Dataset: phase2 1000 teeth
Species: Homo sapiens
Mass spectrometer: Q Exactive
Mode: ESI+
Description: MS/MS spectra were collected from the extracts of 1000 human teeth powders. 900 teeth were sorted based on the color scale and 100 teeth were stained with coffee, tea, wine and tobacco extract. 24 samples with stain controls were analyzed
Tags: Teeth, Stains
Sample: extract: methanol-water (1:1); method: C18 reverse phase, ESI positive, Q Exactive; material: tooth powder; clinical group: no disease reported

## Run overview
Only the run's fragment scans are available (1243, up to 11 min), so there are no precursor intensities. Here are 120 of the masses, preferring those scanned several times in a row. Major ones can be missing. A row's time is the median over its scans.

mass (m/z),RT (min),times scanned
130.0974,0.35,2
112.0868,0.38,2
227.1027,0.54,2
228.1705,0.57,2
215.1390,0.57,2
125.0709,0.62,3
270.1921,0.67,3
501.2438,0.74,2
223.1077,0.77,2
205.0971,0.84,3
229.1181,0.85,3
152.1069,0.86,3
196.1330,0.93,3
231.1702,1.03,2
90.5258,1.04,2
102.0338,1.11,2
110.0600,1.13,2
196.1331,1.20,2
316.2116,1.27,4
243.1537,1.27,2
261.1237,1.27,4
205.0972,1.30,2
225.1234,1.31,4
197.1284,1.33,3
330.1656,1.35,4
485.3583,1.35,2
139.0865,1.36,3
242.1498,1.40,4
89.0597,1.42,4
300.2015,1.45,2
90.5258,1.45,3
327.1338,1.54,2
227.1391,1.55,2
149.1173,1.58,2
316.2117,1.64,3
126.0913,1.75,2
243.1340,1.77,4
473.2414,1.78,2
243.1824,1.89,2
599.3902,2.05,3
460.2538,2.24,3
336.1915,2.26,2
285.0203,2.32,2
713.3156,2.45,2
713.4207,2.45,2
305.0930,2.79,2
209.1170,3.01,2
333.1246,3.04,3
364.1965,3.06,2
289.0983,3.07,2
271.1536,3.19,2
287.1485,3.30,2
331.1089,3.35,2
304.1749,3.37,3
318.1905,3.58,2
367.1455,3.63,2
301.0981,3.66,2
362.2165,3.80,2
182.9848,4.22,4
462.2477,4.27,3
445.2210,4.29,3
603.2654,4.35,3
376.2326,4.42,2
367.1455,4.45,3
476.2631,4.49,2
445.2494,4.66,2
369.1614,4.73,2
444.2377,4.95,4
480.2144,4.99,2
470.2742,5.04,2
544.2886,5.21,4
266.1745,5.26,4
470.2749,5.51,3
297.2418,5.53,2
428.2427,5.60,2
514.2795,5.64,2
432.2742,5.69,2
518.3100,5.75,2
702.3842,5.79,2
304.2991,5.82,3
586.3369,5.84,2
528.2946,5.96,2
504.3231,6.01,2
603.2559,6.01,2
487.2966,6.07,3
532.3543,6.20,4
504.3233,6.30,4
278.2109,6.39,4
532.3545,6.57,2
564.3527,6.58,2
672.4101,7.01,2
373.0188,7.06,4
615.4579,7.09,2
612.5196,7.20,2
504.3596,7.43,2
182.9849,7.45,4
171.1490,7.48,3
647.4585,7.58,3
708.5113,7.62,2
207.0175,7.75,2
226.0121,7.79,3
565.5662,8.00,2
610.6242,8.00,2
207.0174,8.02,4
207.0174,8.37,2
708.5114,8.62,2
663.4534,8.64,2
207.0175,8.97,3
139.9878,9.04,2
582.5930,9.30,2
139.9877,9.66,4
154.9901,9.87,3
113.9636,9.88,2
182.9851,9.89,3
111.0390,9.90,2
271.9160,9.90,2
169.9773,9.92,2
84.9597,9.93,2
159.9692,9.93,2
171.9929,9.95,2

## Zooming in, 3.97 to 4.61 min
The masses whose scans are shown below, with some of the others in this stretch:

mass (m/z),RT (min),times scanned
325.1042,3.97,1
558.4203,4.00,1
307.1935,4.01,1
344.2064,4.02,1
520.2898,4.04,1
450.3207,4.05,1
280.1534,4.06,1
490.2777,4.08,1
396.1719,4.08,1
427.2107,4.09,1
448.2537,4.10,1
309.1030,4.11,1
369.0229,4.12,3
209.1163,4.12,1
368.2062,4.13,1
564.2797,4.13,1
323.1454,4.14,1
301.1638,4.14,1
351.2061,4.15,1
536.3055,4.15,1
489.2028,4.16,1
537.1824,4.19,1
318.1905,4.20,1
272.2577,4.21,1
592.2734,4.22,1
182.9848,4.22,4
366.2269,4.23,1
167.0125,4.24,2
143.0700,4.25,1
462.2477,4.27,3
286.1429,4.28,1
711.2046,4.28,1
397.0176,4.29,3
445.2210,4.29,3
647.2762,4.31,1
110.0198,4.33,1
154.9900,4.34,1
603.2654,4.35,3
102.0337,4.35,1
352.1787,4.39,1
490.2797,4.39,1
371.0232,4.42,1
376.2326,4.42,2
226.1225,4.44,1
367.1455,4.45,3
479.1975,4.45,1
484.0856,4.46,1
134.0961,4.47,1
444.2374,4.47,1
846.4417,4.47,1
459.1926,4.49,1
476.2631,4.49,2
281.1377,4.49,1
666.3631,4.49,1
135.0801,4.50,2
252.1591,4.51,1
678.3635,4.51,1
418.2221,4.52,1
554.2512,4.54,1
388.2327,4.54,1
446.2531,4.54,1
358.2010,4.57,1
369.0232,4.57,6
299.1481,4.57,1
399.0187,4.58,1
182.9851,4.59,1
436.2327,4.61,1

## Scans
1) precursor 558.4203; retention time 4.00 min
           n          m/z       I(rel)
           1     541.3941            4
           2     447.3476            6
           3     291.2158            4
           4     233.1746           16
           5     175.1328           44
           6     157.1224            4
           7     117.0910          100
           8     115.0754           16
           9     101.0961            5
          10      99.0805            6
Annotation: Tentatively PPG (9), CC(O)COC(C)COC(C)COC(C)COC(C)COC(C)COC(C)COC(C)COC(C)CO (C27H56O10, [M+NH4]+). Class: Organooxygen compounds.
Possible structures for C27H56O10 [M+NH4]+ (probability): PPG (9), CC(O)COC(C)COC(C)COC(C)COC(C)COC(C)COC(C)COC(C)COC(C)CO 67% | something else 33%
Peaks: 233.1746 C12H25O4+ | 175.1328 C9H19O3+ | 117.0910 C6H13O2+ | 115.0754 C6H11O2+ | 101.0961 C6H13O+ | 99.0805 C6H11O+

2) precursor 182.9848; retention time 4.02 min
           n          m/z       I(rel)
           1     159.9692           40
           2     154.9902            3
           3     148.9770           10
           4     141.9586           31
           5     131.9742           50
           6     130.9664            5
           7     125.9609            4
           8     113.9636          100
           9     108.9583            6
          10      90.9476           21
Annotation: Probably not a sample metabolite as such: iron adduct ion, FeC5H7N2O2+.

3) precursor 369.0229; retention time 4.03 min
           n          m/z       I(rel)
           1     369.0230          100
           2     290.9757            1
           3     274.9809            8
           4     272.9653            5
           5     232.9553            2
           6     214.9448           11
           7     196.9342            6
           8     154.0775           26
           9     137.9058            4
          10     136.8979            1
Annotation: Likely inorganic or metal-containing ion.

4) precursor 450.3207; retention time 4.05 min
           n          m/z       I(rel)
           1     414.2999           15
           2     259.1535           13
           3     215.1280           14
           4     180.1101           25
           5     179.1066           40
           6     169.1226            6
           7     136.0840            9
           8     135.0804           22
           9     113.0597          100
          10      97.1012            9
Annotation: C26H44NO5+; most likely C26H43NO5 as [M+H]+. No structure assigned.
Possible structures for C26H43NO5 [M+H]+ (probability): glycodeoxycholic acid, CC(CCC(=O)NCC(=O)O)C1CCC2C3CCC4CC(O)CCC4(C)C3CC(O)C12C 34% | something else 66%
Peaks: 414.2999 C26H40NO3+ loss of 2 H2O | 259.1535 C13H23O5+ loss of C13H21N | 215.1280 C11H19O4+ | 179.1066 C11H15O2+ | 169.1226 C10H17O2+ | 135.0804 C9H11O+ | 113.0597 C6H9O2+ | 97.1012 C7H13+

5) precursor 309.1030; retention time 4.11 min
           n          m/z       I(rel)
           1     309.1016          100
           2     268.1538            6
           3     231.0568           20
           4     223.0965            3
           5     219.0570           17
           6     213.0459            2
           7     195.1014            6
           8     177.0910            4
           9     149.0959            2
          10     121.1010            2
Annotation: Neutral losses: C6H6 to 231.0568.

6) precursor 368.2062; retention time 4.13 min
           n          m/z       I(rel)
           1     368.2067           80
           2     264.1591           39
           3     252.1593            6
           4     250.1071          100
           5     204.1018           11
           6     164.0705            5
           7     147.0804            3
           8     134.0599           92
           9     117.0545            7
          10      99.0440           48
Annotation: C19H30NO6+; most likely C19H29NO6 as [M+H]+. No structure assigned. Class: Benzene and substituted derivatives.
Peaks: 368.2067 precursor | 264.1591 C15H22NO3+ loss of C4H8O3 | 252.1593 C14H22NO3+ loss of C5H8O3 | 250.1071 C13H16NO4+ loss of C6H14O2 | 204.1018 C12H14NO2+ loss of C7H16O4 | 164.0705 C9H10NO2+ | 134.0599 C8H8NO+ | 117.0545 C5H9O3+ | 99.0440 C5H7O2+

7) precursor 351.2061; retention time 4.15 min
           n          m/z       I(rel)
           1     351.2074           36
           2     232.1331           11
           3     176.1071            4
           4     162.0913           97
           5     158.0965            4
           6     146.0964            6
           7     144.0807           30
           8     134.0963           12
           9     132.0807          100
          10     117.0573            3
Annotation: C22H27N2O2+; most likely C22H26N2O2 as [M+H]+. No structure assigned. Class: Indoles and derivatives.
Possible structures for C22H26N2O2 [M+H]+ (probability): 2,4-bis(1-methyl-2,3-dihydroindol-5-yl)cyclobutane-1,3-diol, CN1CCc2cc(C3C(O)C(c4ccc5c(c4)CCN5C)C3O)ccc21 10% | something else 90%
Peaks: 351.2074 precursor | 232.1331 C14H18NO2+ loss of C8H9N | 162.0913 C10H12NO+ loss of C12H15NO | 158.0965 C11H12N+ loss of C11H15NO2 | 146.0964 C10H12N+ | 144.0807 C10H10N+ | 134.0963 C9H12N+ | 132.0807 C9H10N+

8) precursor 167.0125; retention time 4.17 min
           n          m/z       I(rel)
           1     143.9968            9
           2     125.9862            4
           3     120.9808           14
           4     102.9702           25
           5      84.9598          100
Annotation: Likely inorganic or metal-containing ion.

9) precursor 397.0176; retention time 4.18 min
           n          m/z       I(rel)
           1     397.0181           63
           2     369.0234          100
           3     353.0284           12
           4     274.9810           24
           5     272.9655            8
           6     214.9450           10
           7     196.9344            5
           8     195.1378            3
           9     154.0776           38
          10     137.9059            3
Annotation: Candidate ion formulas, none certain: C19H14BrN2O3+ 0.15. Neutral losses: CO to 369.0234, CO2 to 353.0284.

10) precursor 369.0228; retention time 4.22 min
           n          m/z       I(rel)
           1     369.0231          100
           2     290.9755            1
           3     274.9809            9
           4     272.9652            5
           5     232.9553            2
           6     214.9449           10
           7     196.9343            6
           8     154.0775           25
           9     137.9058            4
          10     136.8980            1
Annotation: Likely inorganic or metal-containing ion.

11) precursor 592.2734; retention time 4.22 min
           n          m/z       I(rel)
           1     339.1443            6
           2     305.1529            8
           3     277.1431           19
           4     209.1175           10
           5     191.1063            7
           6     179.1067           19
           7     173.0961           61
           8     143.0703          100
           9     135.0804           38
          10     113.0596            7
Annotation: C30H42NO11+; most likely C30H38O11 as [M+NH4]+. No structure assigned. Class: Benzene and substituted derivatives.
Peaks: 339.1443 C17H23O7+ | 305.1529 C21H21O2+ | 277.1431 C16H21O4+ | 209.1175 C12H17O3+ | 191.1063 C12H15O2+ | 179.1067 C11H15O2+ | 173.0961 C12H13O+ | 143.0703 C7H11O3+ | 135.0804 C9H11O+ | 113.0596 C6H9O2+

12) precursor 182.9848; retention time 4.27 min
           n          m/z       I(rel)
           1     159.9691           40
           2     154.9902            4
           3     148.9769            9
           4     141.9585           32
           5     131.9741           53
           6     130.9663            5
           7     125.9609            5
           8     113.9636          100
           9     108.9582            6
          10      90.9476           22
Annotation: Probably not a sample metabolite as such: iron adduct ion, FeC5H7N2O2+.

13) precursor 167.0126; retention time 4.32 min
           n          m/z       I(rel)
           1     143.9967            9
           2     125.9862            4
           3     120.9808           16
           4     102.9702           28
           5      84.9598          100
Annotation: Likely inorganic or metal-containing ion.

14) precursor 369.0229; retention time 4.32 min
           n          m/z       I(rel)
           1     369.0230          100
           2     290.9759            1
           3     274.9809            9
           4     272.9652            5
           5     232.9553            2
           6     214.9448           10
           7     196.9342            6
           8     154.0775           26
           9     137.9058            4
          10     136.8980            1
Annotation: Likely inorganic or metal-containing ion.

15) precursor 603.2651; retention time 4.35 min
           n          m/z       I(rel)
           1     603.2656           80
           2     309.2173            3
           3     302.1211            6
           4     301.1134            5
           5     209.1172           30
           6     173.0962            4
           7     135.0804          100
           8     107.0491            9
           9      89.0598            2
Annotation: Candidate ion formulas, none certain: C28H43O14+ 0.78. Top candidate: [M+H]+ of C28H42O14. Under C28H43O14+: assigned ions: 301.1134 C10H21O10+, 209.1172 C12H17O3+, 173.0962 C12H13O+, 135.0804 C9H11O+, 107.0491 C7H7O+.

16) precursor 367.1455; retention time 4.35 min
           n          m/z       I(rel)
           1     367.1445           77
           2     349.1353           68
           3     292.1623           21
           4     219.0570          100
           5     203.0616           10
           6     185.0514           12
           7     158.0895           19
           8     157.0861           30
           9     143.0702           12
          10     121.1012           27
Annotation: Best ion formula, uncertain: C22H24O3P+.
Peaks: 367.1445 precursor | 121.1012 C9H13+

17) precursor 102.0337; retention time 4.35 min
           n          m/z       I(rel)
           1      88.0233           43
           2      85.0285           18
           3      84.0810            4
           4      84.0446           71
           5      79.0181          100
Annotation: Not annotated.

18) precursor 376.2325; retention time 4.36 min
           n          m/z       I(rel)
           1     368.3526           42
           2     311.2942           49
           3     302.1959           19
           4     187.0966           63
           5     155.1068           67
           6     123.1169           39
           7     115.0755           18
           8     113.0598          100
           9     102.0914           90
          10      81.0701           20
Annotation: C18H34NO7+; most likely C18H33NO7 as [M+H]+. No structure assigned.
Peaks: 302.1959 C15H28NO5+ loss of C3H6O2 | 187.0966 C9H15O4+ loss of C9H19NO3 | 155.1068 C9H15O2+ | 123.1169 C9H15+ | 115.0755 C6H11O2+ | 113.0598 C6H9O2+ | 102.0914 C5H12NO+ | 81.0701 C6H9+

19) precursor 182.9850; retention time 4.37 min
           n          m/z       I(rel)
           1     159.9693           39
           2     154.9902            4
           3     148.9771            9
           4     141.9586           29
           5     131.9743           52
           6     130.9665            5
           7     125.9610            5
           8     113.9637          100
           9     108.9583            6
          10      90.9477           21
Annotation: Probably not a sample metabolite as such: iron adduct ion, FeC5H7N2O2+.

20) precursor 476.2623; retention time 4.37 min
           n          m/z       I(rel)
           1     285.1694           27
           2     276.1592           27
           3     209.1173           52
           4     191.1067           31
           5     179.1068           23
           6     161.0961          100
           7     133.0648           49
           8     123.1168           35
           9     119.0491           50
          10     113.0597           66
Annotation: Best ion formula, uncertain: C26H38NO7+. Class: Benzene and substituted derivatives. This scan alone may not settle the call.
Peaks: 285.1694 C15H25O5+ loss of C11H13NO2 | 276.1592 C16H22NO3+ | 209.1173 C12H17O3+ | 191.1067 C12H15O2+ | 179.1068 C11H15O2+ | 161.0961 C11H13O+ | 133.0648 C9H9O+ | 123.1168 C9H15+ | 119.0491 C8H7O+ | 113.0597 C6H9O2+

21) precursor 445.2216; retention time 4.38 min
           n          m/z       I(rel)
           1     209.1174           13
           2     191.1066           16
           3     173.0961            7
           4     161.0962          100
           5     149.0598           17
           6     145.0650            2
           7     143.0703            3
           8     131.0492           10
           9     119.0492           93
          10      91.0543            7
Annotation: C25H33O7+; most likely C25H32O7 as [M+H]+. No structure assigned. Class: Benzene and substituted derivatives.
Possible structures for C25H32O7 [M+H]+ (probability): C=C(C)C(=O)OCC(O)COc1ccc(C(C)(C)c2ccc(OCC(O)CO)cc2)cc1 (in silico) 11% | CC(C)(c1ccc(OCC(O)COCOCC2CO2)cc1)c1ccc(OCC2CO2)cc1 7% | C=CC(=O)OCC(O)COc1ccc(C(C)(C)c2ccc(OCC(O)COC)cc2)cc1 3% | something else 79%
Peaks: 209.1174 C12H17O3+ | 191.1066 C12H15O2+ | 173.0961 C12H13O+ | 161.0962 C11H13O+ | 149.0598 C9H9O2+ | 131.0492 C9H7O+ | 119.0492 C8H7O+ | 91.0543 C7H7+

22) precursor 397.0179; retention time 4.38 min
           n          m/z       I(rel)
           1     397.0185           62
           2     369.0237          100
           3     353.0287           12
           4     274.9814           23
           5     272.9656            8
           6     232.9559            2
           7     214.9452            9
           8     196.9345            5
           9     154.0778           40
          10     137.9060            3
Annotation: Candidate ion formulas, none certain: C19H14BrN2O3+ 0.12. Neutral losses: CO to 369.0237, CO2 to 353.0287.

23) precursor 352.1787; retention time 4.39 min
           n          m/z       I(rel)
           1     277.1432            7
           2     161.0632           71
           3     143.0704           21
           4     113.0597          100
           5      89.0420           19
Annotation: Candidate ion formulas, none certain: C15H30NO6S+ 0.71. Top candidate: [M+H]+ of C15H29NO6S. Under C15H30NO6S+: fragments: 161.0632 C7H13O2S+, 143.0704 C7H11O3+, 113.0597 C6H9O2+, 89.0420 C4H9S+.

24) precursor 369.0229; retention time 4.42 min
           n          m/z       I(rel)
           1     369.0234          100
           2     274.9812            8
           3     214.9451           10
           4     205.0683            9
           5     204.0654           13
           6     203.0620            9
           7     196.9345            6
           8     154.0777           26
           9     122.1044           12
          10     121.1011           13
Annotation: Likely inorganic or metal-containing ion. This scan alone may not settle the call.

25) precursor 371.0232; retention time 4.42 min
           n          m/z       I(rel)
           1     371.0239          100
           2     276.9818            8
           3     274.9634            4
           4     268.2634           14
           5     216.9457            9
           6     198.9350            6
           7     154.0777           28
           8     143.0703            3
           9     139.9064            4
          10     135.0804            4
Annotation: Likely inorganic or metal-containing ion. This scan alone may not settle the call.

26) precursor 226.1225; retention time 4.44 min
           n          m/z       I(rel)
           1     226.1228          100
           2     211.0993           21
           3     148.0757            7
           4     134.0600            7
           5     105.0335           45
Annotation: [M+H]+ of C15H15NO, probably [4-(dimethylamino)phenyl]-phenylmethanone, CN(C)c1ccc(C(=O)c2ccccc2)cc1. Class: Benzene and substituted derivatives.
Possible structures for C15H15NO [M+H]+ (probability): [4-(dimethylamino)phenyl]-phenylmethanone, CN(C)c1ccc(C(=O)c2ccccc2)cc1 72% | something else 28%
Peaks: 226.1228 precursor | 211.0993 C14H13NO+• | 148.0757 C9H10NO+ loss of C6H6 | 134.0600 C8H8NO+ loss of C7H8 | 105.0335 C7H5O+ benzoyl

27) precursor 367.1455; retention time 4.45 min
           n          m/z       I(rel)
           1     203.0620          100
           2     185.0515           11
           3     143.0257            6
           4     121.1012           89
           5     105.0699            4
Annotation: Candidate ion formulas, none certain: C21H20FN2O3+ 0.37. Low-mass fragments fit 121.1012 C9H13+.

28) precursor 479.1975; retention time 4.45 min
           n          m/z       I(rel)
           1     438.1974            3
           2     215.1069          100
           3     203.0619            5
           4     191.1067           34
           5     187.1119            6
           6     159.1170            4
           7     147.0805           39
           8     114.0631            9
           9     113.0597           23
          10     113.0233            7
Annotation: Candidate ion formulas, none certain: C18H31N4O11+ 0.47. Low-mass fragments fit 113.0597 C6H9O2+, 113.0233 C5H5O3+.

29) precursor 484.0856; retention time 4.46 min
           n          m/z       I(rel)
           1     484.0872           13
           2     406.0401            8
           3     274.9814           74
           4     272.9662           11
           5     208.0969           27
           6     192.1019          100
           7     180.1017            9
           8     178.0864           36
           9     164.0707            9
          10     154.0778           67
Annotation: Candidate ion formulas, none certain: C23H18NO11+ 0.10.

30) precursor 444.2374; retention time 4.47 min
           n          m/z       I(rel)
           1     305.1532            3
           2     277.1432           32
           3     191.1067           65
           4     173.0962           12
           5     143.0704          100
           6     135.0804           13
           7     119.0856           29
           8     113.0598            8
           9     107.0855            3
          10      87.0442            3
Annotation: [M+NH4]+ of C25H30O6, probably C=C(C)C(=O)OCC(O)COc1ccc(C(C)(C)c2ccc(OCC3CO3)cc2)cc1. Class: Benzene and substituted derivatives.
Possible structures for C25H30O6 [M+NH4]+ (probability): C=C(C)C(=O)OCC(O)COc1ccc(C(C)(C)c2ccc(OCC3CO3)cc2)cc1 71% | something else 29%
Peaks: 277.1432 C16H21O4+ loss of C9H13NO2 | 191.1067 C12H15O2+ | 173.0962 C12H13O+ | 143.0704 C7H11O3+ | 135.0804 C9H11O+ | 119.0856 C9H11+ | 113.0598 C6H9O2+

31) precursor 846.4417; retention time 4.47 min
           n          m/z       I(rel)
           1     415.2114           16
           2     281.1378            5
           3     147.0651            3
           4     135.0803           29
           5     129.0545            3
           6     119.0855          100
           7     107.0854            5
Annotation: Tentatively Dimethyldibenzylidene sorbitol, Cc1ccc(C2OC3COC(c4ccc(C)c(C)c4)OC3C(C(O)CO)O2)cc1C or a related isomer (C24H30O6, [2M+NH4]+). This ion alone may not settle the call.
Peaks: 415.2114 C24H31O6+ | 281.1378 C15H21O5+ | 135.0803 C9H11O+ | 119.0855 C9H11+ | 107.0854 C8H11+

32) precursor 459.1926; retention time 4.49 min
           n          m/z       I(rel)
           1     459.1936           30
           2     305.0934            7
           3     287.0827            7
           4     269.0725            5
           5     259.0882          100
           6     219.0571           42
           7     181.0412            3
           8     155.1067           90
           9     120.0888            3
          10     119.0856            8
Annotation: Candidate ion formulas, none certain: C25H32O6P+ 0.50. Under C25H32O6P+: fragments: 305.0934 C16H18O4P+, 287.0827 C16H16O3P+, 155.1067 C9H15O2+, 119.0856 C9H11+.

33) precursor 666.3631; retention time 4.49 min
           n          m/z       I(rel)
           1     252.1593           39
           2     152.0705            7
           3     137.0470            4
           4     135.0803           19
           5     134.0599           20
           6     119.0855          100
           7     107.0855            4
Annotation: Candidate ion formulas, none certain: C38H52NO9+ 0.46. Low-mass fragments fit 119.0855 C9H11+.

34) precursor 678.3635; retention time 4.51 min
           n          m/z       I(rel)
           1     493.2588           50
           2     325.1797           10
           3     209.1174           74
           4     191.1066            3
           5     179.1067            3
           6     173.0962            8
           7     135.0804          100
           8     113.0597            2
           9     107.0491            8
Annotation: Tentatively CC(C)(c1ccc(OCC(O)CO)cc1)c1ccc(OCC(O)COc2ccc(C(C)(C)c3ccc(OCC(O)CO)cc3)cc2)cc1 (C39H48O9, [M+NH4]+). Class: Benzene and substituted derivatives.
Possible structures for C39H48O9 [M+NH4]+ (probability): CC(C)(c1ccc(OCC(O)CO)cc1)c1ccc(OCC(O)COc2ccc(C(C)(C)c3ccc(OCC(O)CO)cc3)cc2)cc1 56% | COC(O)COc1ccc(C(C)(C)c2ccc(OCC(O)COc3ccc(C(C)(C)c4ccc(OCC(O)OC)cc4)cc3)cc2)cc1 9% | something else 35%
Peaks: 493.2588 C30H37O6+ loss of C9H15NO3 | 325.1797 C21H25O3+ | 209.1174 C12H17O3+ | 173.0962 C12H13O+ | 135.0804 C9H11O+ | 107.0491 C7H7O+

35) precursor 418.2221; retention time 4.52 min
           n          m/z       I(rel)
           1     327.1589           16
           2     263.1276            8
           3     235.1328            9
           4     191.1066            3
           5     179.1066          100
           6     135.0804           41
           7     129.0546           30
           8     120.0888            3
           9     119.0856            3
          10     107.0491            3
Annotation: C23H32NO6+; most likely C23H28O6 as [M+NH4]+. No structure assigned. Class: Benzene and substituted derivatives.
Peaks: 327.1589 C20H23O4+ loss of C3H9NO2 | 263.1276 C15H19O4+ loss of C8H13NO2 | 235.1328 C14H19O3+ loss of C9H13NO3 | 179.1066 C11H15O2+ | 135.0804 C9H11O+ | 129.0546 C6H9O3+

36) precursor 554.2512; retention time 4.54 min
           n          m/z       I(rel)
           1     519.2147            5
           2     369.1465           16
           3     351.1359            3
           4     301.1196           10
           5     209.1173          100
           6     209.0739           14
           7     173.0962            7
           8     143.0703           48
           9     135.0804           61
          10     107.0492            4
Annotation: C28H41ClNO8+; most likely C28H37ClO8 as [M+NH4]+. No structure assigned. Class: Benzene and substituted derivatives.
Peaks: 519.2147 C28H36ClO7+ loss of H2O + NH3 | 369.1465 C19H26ClO5+ loss of C9H15NO3 | 301.1196 C15H22ClO4+ | 209.1173 C12H17O3+ | 173.0962 C12H13O+ | 143.0703 C7H11O3+ | 135.0804 C9H11O+

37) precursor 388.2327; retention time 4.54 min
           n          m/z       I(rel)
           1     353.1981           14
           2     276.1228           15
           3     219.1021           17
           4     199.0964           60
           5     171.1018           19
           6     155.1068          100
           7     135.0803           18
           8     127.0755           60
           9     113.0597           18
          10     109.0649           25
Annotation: C19H34NO7+; most likely C19H30O7 as [M+NH4]+. No structure assigned. Class: Carboxylic acids and derivatives.
Peaks: 199.0964 C10H15O4+ loss of C9H19NO3 | 171.1018 C9H15O3+ | 155.1068 C9H15O2+ | 135.0803 C9H11O+ | 127.0755 C7H11O2+ | 113.0597 C6H9O2+ | 109.0649 C7H9O+

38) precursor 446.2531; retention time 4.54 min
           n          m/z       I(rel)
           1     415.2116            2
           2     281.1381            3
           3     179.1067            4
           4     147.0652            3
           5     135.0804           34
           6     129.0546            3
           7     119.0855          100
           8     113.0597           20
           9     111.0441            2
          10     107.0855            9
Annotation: C25H36NO6+; most likely C25H32O6 as [M+NH4]+. No structure assigned.
Possible structures for C25H32O6 [M+NH4]+ (probability): Cc1ccc(C2OC(C(O)CO)C3OC(c4ccc(C)c(C)c4)OC(C)C3O2)cc1C 13% | Cc1ccc(C2OC3COC(c4ccc(C(C)C)cc4)OC3C(C(O)CO)O2)cc1C 9% | Cc1ccc(C2OCC3OC(c4ccc(C(C)C)cc4)OC(C(O)CO)C3O2)cc1C 5% | something else 73%
Peaks: 135.0804 C9H11O+ | 119.0855 C9H11+ | 113.0597 C6H9O2+ | 107.0855 C8H11+

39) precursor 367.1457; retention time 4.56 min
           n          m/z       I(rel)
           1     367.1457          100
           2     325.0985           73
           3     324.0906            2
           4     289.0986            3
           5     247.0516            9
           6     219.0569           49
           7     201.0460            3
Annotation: Candidate ion formulas, none certain: C23H24ClO2+ 0.71. Top candidate: [M+H]+ of C23H23ClO2. Under C23H24ClO2+: fragment formulas: 325.0985 C20H18ClO2+, 289.0986 C17H18ClO2+, 247.0516 C14H12ClO2+, 219.0569 C13H12ClO+. Neutral losses: C3H6 to 325.0985.

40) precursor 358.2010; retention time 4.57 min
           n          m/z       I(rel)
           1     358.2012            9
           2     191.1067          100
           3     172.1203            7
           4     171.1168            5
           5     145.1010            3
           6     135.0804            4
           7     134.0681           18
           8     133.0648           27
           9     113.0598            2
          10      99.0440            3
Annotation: [M+NH4]+ of C21H24O4, probably Bisphenol A diglycidyl ether, CC(C)(c1ccc(OCC2CO2)cc1)c1ccc(OCC2CO2)cc1. Class: Benzene and substituted derivatives. This scan alone may not settle the call.
Possible structures for C21H24O4 [M+NH4]+ (probability): Bisphenol A diglycidyl ether, CC(C)(c1ccc(OCC2CO2)cc1)c1ccc(OCC2CO2)cc1 73% | something else 27%
Peaks: 358.2012 precursor | 191.1067 C12H15O2+ loss of C9H13NO2 | 171.1168 C13H15+ loss of C8H13NO4 | 135.0804 C9H11O+ | 133.0648 C9H9O+

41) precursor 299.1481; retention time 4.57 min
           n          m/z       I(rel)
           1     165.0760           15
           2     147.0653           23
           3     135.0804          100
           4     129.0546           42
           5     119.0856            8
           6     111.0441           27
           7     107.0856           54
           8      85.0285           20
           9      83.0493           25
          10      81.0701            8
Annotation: C15H23O6+; most likely C15H22O6 as [M+H]+. No structure assigned.
Possible structures for C15H22O6 [M+H]+ (probability): Cc1ccc(C2OCC(O)C(C(O)C(O)CO)O2)cc1C 11% | Cc1ccc(C2OC(CO)C(O)C(C(O)CO)O2)cc1C 8% | Cc1ccc(C2OCC(O)C(C(O)C(O)CO)O2)c(C)c1 6% | something else 75%
Peaks: 165.0760 C6H13O5+ loss of C9H10O | 147.0653 C6H11O4+ loss of C9H12O2 | 135.0804 C9H11O+ loss of C6H12O5 | 129.0546 C6H9O3+ loss of C9H14O3 | 119.0856 C9H11+ loss of C6H12O6 | 111.0441 C6H7O2+ loss of C9H16O4 | 107.0856 C8H11+ loss of C7H12O6 | 85.0285 C4H5O2+ | 83.0493 C5H7O+ | 81.0701 C6H9+

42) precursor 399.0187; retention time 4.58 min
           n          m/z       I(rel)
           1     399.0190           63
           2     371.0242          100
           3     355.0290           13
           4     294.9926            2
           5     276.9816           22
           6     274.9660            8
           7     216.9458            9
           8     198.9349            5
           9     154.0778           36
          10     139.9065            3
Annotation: Neutral losses: CO to 371.0242, CO2 to 355.0290.

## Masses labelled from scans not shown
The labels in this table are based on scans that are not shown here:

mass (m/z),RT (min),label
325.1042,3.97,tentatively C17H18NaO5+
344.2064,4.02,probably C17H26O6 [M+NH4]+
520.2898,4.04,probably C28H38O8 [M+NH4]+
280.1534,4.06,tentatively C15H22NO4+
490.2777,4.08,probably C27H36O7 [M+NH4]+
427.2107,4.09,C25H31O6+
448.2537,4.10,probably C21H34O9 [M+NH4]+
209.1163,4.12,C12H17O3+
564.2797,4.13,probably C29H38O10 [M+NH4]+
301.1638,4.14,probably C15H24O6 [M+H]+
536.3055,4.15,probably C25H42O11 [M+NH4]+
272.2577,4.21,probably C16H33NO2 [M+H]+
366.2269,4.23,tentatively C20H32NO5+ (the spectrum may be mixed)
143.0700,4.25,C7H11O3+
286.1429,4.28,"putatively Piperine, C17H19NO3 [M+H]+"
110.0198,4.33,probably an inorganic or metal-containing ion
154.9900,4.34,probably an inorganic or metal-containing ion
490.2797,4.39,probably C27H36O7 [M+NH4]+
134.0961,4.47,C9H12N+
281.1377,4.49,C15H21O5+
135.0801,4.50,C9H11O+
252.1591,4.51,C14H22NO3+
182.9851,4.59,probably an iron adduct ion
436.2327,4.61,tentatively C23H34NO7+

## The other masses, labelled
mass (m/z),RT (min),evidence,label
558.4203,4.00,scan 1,"tentatively PPG (9), C27H56O10 [M+NH4]+, usually a lab contaminant"
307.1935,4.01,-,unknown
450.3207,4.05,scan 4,probably C26H43NO5 [M+H]+
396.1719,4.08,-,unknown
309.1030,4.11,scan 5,unknown
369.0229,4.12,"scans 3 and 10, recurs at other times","probably an inorganic or metal-containing ion (perhaps background, or a peak's tail)"
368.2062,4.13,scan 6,probably C19H29NO6 [M+H]+
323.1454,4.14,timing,probably [M+Na]+ of the molecule that gives 301.1638 (C15H24O6)
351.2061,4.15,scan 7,probably C22H26N2O2 [M+H]+
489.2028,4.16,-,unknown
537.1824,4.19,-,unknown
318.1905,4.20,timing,probably [M+NH4]+ of the molecule that gives 301.1638 (C15H24O6)
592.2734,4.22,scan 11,probably C30H38O11 [M+NH4]+
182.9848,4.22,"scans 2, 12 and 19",probably an iron adduct ion
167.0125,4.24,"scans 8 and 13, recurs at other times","probably an inorganic or metal-containing ion (perhaps background, or a peak's tail)"
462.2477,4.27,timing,probably [M+NH4]+ of the molecule that gives 445.2210 (C25H32O7)
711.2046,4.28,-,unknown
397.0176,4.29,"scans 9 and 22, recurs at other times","unknown (perhaps background, or a peak's tail)"
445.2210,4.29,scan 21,probably C25H32O7 [M+H]+
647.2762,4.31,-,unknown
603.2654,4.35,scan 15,unknown
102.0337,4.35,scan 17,unknown
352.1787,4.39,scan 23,unknown
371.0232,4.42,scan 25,probably an inorganic or metal-containing ion
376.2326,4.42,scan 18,probably C18H33NO7 [M+H]+
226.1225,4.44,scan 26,"likely [4-(dimethylamino)phenyl]-phenylmethanone, C15H15NO [M+H]+, usually a lab contaminant"
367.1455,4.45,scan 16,tentatively C22H24O3P+
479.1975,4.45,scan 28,unknown
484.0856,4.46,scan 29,unknown
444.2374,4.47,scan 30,"likely C=C(C)C(=O)OCC(O)COc1ccc(C(C)(C)c2ccc(OCC3CO3)cc2)cc1, C25H30O6 [M+NH4]+"
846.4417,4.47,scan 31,"tentatively Dimethyldibenzylidene sorbitol or an isomer, C24H30O6 [2M+NH4]+"
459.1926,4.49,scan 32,unknown
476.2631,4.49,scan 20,tentatively C26H38NO7+
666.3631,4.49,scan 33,unknown
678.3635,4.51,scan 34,"tentatively CC(C)(c1ccc(OCC(O)CO)cc1)c1ccc(OCC(O)COc2ccc(C(C)(C)c3ccc(OCC(O)CO)cc3)cc2)cc1, C39H48O9 [M+NH4]+, usually a lab contaminant"
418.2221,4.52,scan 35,probably C23H28O6 [M+NH4]+
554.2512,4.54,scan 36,probably C28H37ClO8 [M+NH4]+
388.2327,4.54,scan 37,probably C19H30O7 [M+NH4]+
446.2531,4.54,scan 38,probably C25H32O6 [M+NH4]+
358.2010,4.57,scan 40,"likely Bisphenol A diglycidyl ether, C21H24O4 [M+NH4]+, usually a lab contaminant"
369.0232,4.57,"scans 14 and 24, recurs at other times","probably an inorganic or metal-containing ion (perhaps background, or a peak's tail)"
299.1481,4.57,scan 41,probably C15H22O6 [M+H]+
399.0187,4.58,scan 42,unknown

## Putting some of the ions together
- At 4.14 min, 3 masses probably come from one molecule, C15H24O6: 301.1638 [M+H]+, 323.1454 [M+Na]+ and 318.1905 [M+NH4]+.
- At 4.29 min, 2 masses probably come from one molecule, C25H32O7: 445.2210 [M+H]+ and 462.2477 [M+NH4]+.